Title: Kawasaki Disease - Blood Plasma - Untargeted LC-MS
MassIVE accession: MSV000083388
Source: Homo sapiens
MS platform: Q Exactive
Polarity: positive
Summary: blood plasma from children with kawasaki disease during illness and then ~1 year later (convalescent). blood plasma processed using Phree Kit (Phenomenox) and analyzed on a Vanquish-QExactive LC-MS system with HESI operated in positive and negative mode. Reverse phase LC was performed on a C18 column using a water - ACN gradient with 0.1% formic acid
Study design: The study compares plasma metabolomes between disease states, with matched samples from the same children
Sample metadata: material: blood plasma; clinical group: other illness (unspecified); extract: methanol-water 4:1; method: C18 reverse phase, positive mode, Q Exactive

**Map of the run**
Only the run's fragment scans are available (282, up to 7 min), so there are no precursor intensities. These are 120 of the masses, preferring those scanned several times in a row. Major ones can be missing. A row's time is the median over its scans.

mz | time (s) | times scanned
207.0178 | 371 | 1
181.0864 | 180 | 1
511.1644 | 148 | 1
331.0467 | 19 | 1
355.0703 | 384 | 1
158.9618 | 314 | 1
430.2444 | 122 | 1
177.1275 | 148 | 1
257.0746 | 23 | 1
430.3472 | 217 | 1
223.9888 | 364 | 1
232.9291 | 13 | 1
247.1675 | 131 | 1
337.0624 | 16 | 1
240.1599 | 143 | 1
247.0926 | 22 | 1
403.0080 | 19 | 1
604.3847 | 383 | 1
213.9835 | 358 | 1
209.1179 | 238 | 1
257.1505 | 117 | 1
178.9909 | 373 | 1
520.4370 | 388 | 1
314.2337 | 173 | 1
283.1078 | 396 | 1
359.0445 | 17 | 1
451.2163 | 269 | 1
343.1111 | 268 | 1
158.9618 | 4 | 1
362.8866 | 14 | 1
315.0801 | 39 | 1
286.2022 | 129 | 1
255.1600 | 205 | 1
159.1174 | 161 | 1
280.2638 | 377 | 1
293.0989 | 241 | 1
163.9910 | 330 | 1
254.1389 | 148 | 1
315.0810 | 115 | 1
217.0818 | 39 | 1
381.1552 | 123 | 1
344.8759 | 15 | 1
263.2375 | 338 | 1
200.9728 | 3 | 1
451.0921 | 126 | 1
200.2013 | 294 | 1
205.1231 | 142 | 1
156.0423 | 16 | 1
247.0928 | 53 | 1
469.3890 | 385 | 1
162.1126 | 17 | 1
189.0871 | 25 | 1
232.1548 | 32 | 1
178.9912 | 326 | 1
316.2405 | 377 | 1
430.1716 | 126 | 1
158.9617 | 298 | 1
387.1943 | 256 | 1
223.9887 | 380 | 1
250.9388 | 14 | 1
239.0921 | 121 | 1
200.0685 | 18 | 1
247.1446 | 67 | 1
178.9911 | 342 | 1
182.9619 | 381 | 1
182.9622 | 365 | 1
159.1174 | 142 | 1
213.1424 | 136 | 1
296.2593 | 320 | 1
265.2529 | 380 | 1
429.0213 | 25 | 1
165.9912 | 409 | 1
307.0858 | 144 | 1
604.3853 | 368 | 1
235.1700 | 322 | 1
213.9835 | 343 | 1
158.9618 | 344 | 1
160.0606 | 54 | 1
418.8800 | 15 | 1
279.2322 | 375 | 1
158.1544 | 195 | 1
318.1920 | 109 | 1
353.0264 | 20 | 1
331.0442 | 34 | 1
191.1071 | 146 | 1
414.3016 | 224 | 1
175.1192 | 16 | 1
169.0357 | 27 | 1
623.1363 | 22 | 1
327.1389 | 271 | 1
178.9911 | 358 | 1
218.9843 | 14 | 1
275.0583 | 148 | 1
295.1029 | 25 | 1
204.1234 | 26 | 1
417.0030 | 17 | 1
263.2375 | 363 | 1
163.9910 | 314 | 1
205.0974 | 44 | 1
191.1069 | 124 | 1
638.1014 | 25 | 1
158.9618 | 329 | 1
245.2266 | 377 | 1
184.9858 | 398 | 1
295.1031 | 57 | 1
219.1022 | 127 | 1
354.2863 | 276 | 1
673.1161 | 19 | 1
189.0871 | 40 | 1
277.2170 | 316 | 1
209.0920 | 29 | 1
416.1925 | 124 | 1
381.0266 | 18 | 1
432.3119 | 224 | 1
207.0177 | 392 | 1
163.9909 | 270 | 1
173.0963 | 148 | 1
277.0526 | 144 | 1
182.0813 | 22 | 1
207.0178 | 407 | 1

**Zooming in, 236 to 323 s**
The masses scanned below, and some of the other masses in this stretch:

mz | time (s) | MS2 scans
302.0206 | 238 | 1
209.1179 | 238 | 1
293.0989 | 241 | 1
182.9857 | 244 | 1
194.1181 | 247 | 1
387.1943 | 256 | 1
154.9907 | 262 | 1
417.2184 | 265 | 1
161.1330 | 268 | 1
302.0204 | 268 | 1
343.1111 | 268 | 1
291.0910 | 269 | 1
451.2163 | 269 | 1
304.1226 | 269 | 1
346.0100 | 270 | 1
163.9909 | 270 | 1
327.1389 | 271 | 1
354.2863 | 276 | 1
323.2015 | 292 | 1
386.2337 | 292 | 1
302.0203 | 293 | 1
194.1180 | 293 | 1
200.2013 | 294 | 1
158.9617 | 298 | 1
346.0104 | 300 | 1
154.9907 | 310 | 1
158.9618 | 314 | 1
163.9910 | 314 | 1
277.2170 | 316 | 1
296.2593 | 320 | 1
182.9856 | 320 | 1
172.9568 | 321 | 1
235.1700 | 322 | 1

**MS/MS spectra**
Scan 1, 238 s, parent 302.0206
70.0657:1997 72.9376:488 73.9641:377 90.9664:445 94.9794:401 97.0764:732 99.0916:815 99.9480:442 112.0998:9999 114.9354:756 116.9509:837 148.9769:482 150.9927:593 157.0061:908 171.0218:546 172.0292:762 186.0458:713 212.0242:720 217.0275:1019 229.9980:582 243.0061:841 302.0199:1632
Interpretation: Small ions: 99.0916 C5H11N2+, 97.0764 C5H9N2+, 70.0657 C4H8N+. Commonly read as 70.0657 (proline immonium), though other structures fit. Formula: undetermined. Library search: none.

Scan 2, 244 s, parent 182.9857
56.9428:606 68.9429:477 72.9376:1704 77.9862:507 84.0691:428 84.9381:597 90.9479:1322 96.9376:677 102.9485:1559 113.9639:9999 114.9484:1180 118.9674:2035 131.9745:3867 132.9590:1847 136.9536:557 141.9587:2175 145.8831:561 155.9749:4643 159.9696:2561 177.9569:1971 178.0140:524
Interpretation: Reads as inorganic or metal-containing ion.

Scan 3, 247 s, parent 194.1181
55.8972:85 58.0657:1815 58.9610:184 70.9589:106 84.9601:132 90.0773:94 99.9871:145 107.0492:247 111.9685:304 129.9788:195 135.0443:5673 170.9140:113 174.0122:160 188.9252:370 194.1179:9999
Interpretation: Mass differences fit C3H9N to 135.0443. The ion is C11H16NO2+. This scan alone may not settle the call.
Chance of each structure for C11H16NO2 [M]+: (4-carboxyphenyl)methyl-trimethylazanium, C[N+](C)(C)Cc1ccc(C(=O)O)cc1 (47%); (3-carboxyphenyl)methyl-trimethylazanium, C[N+](C)(C)Cc1cccc(C(=O)O)c1 (4%); not listed (49%)

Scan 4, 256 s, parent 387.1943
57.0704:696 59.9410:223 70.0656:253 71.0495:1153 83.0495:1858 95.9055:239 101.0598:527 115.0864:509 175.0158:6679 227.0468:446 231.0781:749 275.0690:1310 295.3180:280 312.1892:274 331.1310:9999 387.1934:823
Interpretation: Mass differences fit C4H8 to 331.1310. Assigned ions: 331.1310 C17H19N2O5+, 83.0495 C5H7O+. Ion formula probably C21H27N2O5+.

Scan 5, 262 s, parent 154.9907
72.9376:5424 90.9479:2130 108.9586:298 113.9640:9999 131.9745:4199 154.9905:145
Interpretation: Reads as inorganic or metal-containing ion.

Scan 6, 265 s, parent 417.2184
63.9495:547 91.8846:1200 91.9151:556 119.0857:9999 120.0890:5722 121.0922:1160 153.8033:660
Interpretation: Small ions: 119.0857 C9H11+. Formula candidates: C26H29N2O3+ 0.40. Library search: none.

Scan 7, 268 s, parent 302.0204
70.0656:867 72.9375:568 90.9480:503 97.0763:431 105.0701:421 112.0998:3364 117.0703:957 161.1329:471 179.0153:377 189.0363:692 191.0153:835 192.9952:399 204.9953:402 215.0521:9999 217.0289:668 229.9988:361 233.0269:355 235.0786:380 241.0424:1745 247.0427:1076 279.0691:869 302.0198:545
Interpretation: Small ions: 70.0656 C4H8N+. Formula: undetermined. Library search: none.

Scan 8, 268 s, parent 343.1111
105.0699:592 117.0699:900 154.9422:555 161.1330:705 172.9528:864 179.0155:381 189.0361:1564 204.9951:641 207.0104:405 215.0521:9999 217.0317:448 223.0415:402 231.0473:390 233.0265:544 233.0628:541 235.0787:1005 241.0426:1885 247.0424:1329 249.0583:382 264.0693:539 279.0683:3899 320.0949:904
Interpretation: Small ions: 161.1330 C12H17+, 117.0699 C9H9+, 105.0699 C8H9+. Formula: undetermined. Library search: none.

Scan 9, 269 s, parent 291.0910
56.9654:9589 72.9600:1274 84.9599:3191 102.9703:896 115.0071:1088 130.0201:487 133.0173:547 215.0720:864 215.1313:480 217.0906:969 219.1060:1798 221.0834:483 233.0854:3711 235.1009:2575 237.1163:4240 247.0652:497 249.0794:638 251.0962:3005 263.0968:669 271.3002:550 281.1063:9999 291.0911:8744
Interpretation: Probably not a sample metabolite as such: calcium adduct ion, CaC14H19O4+.

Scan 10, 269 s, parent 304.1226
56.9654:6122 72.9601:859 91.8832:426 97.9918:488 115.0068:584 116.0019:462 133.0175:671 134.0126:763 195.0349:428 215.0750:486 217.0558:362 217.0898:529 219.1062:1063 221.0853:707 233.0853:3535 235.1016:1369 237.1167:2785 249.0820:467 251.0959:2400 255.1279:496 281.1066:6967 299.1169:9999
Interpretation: Probably not a sample metabolite as such: calcium adduct ion, CaC15H22NO3+.

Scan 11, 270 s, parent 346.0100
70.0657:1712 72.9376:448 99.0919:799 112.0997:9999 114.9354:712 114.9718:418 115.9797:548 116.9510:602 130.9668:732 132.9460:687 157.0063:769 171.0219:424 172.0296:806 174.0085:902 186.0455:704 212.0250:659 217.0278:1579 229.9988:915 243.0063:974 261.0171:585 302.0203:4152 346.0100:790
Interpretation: Mass differences fit CO2 to 302.0203. Small ions: 99.0919 C5H11N2+, 70.0657 C4H8N+. Commonly read as 70.0657 (proline immonium), though other structures fit. Formula: undetermined. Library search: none.

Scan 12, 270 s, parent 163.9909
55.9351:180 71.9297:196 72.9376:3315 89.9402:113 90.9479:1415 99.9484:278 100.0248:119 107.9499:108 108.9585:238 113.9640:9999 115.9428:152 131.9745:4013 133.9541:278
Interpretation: Reads as inorganic or metal-containing ion.

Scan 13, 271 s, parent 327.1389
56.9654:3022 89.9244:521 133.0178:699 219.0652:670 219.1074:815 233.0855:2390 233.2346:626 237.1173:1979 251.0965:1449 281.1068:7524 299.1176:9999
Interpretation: Probably not a sample metabolite as such: calcium adduct ion, CaC17H23N2O2+.

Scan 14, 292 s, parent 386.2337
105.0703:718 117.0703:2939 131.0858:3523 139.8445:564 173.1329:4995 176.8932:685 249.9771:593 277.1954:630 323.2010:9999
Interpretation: Assigned product ions: 323.2010 C22H27O2+, 173.1329 C13H17+, 131.0858 C10H11+. [M+NH4]+ of C23H28O4; best candidate, uncertain: CC(C(=O)O)c1ccc(CCCCCc2ccc(C(C)C(=O)O)cc2)cc1.
Chance of each structure for C23H28O4 [M+NH4]+: CC(C(=O)O)c1ccc(CCCCCc2ccc(C(C)C(=O)O)cc2)cc1 (53%); 2-[4-[7-[4-(carboxymethyl)phenyl]heptyl]phenyl]acetic acid, O=C(O)Cc1ccc(CCCCCCCc2ccc(CC(=O)O)cc2)cc1 (9%); CC(C(=O)O)c1ccc(CC(C)(C)Cc2ccc(C(C)C(=O)O)cc2)cc1 (5%); not listed (33%)

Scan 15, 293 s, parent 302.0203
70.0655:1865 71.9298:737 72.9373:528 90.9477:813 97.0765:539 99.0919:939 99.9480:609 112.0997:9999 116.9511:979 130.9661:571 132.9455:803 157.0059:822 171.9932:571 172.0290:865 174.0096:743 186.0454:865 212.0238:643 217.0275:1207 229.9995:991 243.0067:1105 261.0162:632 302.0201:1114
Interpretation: Small ions: 99.0919 C5H11N2+, 97.0765 C5H9N2+, 70.0655 C4H8N+. Commonly read as 70.0655 (proline immonium), though other structures fit. Formula: undetermined. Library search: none.

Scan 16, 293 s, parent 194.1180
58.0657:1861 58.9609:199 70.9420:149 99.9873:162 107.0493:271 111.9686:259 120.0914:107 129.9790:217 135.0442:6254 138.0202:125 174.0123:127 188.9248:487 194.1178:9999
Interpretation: Mass differences fit C3H9N to 135.0442. Fragment formulas: 135.0442 C8H7O2+, 58.0657 C3H8N+. [M]+ of C11H16NO2; best candidate, uncertain: (4-carboxyphenyl)methyl-trimethylazanium, C[N+](C)(C)Cc1ccc(C(=O)O)cc1.
Chance of each structure for C11H16NO2 [M]+: (4-carboxyphenyl)methyl-trimethylazanium, C[N+](C)(C)Cc1ccc(C(=O)O)cc1 (58%); (3-carboxyphenyl)methyl-trimethylazanium, C[N+](C)(C)Cc1cccc(C(=O)O)c1 (6%); not listed (36%)

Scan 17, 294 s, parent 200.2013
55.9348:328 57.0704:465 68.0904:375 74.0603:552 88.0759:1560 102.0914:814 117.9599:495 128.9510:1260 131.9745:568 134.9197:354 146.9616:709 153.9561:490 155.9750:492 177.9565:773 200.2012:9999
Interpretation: Likely formula C12H25NO ([M+H]+, ion C12H26NO+).

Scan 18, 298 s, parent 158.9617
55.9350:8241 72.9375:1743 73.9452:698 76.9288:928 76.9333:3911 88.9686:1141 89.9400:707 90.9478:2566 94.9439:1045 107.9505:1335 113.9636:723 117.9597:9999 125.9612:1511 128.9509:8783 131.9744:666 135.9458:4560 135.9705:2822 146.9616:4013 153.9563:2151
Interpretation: Reads as salt cluster ion.

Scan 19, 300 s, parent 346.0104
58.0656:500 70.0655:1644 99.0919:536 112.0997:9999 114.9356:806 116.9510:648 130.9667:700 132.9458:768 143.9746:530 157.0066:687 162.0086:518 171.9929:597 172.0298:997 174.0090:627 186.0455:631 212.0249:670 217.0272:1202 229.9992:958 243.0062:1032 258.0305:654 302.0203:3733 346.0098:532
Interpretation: Mass differences fit CO2 to 302.0203. Small ions: 99.0919 C5H11N2+, 70.0655 C4H8N+. Commonly read as 70.0655 (proline immonium), though other structures fit. Formula: undetermined. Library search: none.

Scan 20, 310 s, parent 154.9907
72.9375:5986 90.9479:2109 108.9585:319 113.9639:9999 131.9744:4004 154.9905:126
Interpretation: Reads as inorganic or metal-containing ion.

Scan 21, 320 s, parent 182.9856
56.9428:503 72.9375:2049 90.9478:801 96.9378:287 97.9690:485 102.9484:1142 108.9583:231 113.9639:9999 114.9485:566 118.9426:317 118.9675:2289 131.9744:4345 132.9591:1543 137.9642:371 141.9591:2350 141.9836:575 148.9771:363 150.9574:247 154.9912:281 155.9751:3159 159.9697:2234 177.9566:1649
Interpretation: Reads as inorganic or metal-containing ion.

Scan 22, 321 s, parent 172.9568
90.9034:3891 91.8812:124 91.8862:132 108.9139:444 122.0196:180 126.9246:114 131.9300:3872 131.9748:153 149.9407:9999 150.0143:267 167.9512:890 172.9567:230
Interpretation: Reads as inorganic or metal-containing ion.

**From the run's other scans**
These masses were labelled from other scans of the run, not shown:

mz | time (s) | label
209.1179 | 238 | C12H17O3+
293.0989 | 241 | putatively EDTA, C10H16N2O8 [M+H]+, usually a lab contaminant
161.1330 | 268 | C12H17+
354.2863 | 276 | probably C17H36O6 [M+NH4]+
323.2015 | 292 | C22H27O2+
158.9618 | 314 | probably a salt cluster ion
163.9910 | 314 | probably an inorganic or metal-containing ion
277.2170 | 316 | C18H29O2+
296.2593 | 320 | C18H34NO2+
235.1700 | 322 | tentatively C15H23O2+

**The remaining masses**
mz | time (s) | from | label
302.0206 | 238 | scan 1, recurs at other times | not assigned (perhaps background, or a peak's tail)
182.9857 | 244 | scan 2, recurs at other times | probably an inorganic or metal-containing ion (perhaps background, or a peak's tail)
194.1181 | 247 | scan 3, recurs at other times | probably C11H16NO2+ (perhaps background, or a peak's tail)
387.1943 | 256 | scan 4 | tentatively C21H27N2O5+
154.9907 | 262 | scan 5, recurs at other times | probably an inorganic or metal-containing ion (perhaps background, or a peak's tail)
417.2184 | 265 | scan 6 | not assigned
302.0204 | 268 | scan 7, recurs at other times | not assigned (perhaps background, or a peak's tail)
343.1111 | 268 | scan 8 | not assigned
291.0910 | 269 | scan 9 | probably a calcium adduct ion
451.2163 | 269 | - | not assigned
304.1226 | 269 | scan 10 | probably a calcium adduct ion
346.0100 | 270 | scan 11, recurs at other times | not assigned (perhaps background, or a peak's tail)
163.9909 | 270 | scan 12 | probably an inorganic or metal-containing ion
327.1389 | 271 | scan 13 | probably a calcium adduct ion
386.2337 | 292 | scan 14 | tentatively CC(C(=O)O)c1ccc(CCCCCc2ccc(C(C)C(=O)O)cc2)cc1, C23H28O4 [M+NH4]+
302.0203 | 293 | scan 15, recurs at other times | not assigned (perhaps background, or a peak's tail)
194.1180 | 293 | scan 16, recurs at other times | tentatively (4-carboxyphenyl)methyl-trimethylazanium, C11H16NO2 [M]+, usually a lab contaminant (perhaps background, or a peak's tail)
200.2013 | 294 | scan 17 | probably C12H25NO [M+H]+
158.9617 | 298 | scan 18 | probably a salt cluster ion
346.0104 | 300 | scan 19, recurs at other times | not assigned (perhaps background, or a peak's tail)
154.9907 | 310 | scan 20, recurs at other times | probably an inorganic or metal-containing ion (perhaps background, or a peak's tail)
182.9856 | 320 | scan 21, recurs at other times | probably an inorganic or metal-containing ion (perhaps background, or a peak's tail)
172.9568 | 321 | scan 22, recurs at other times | probably an inorganic or metal-containing ion (perhaps background, or a peak's tail)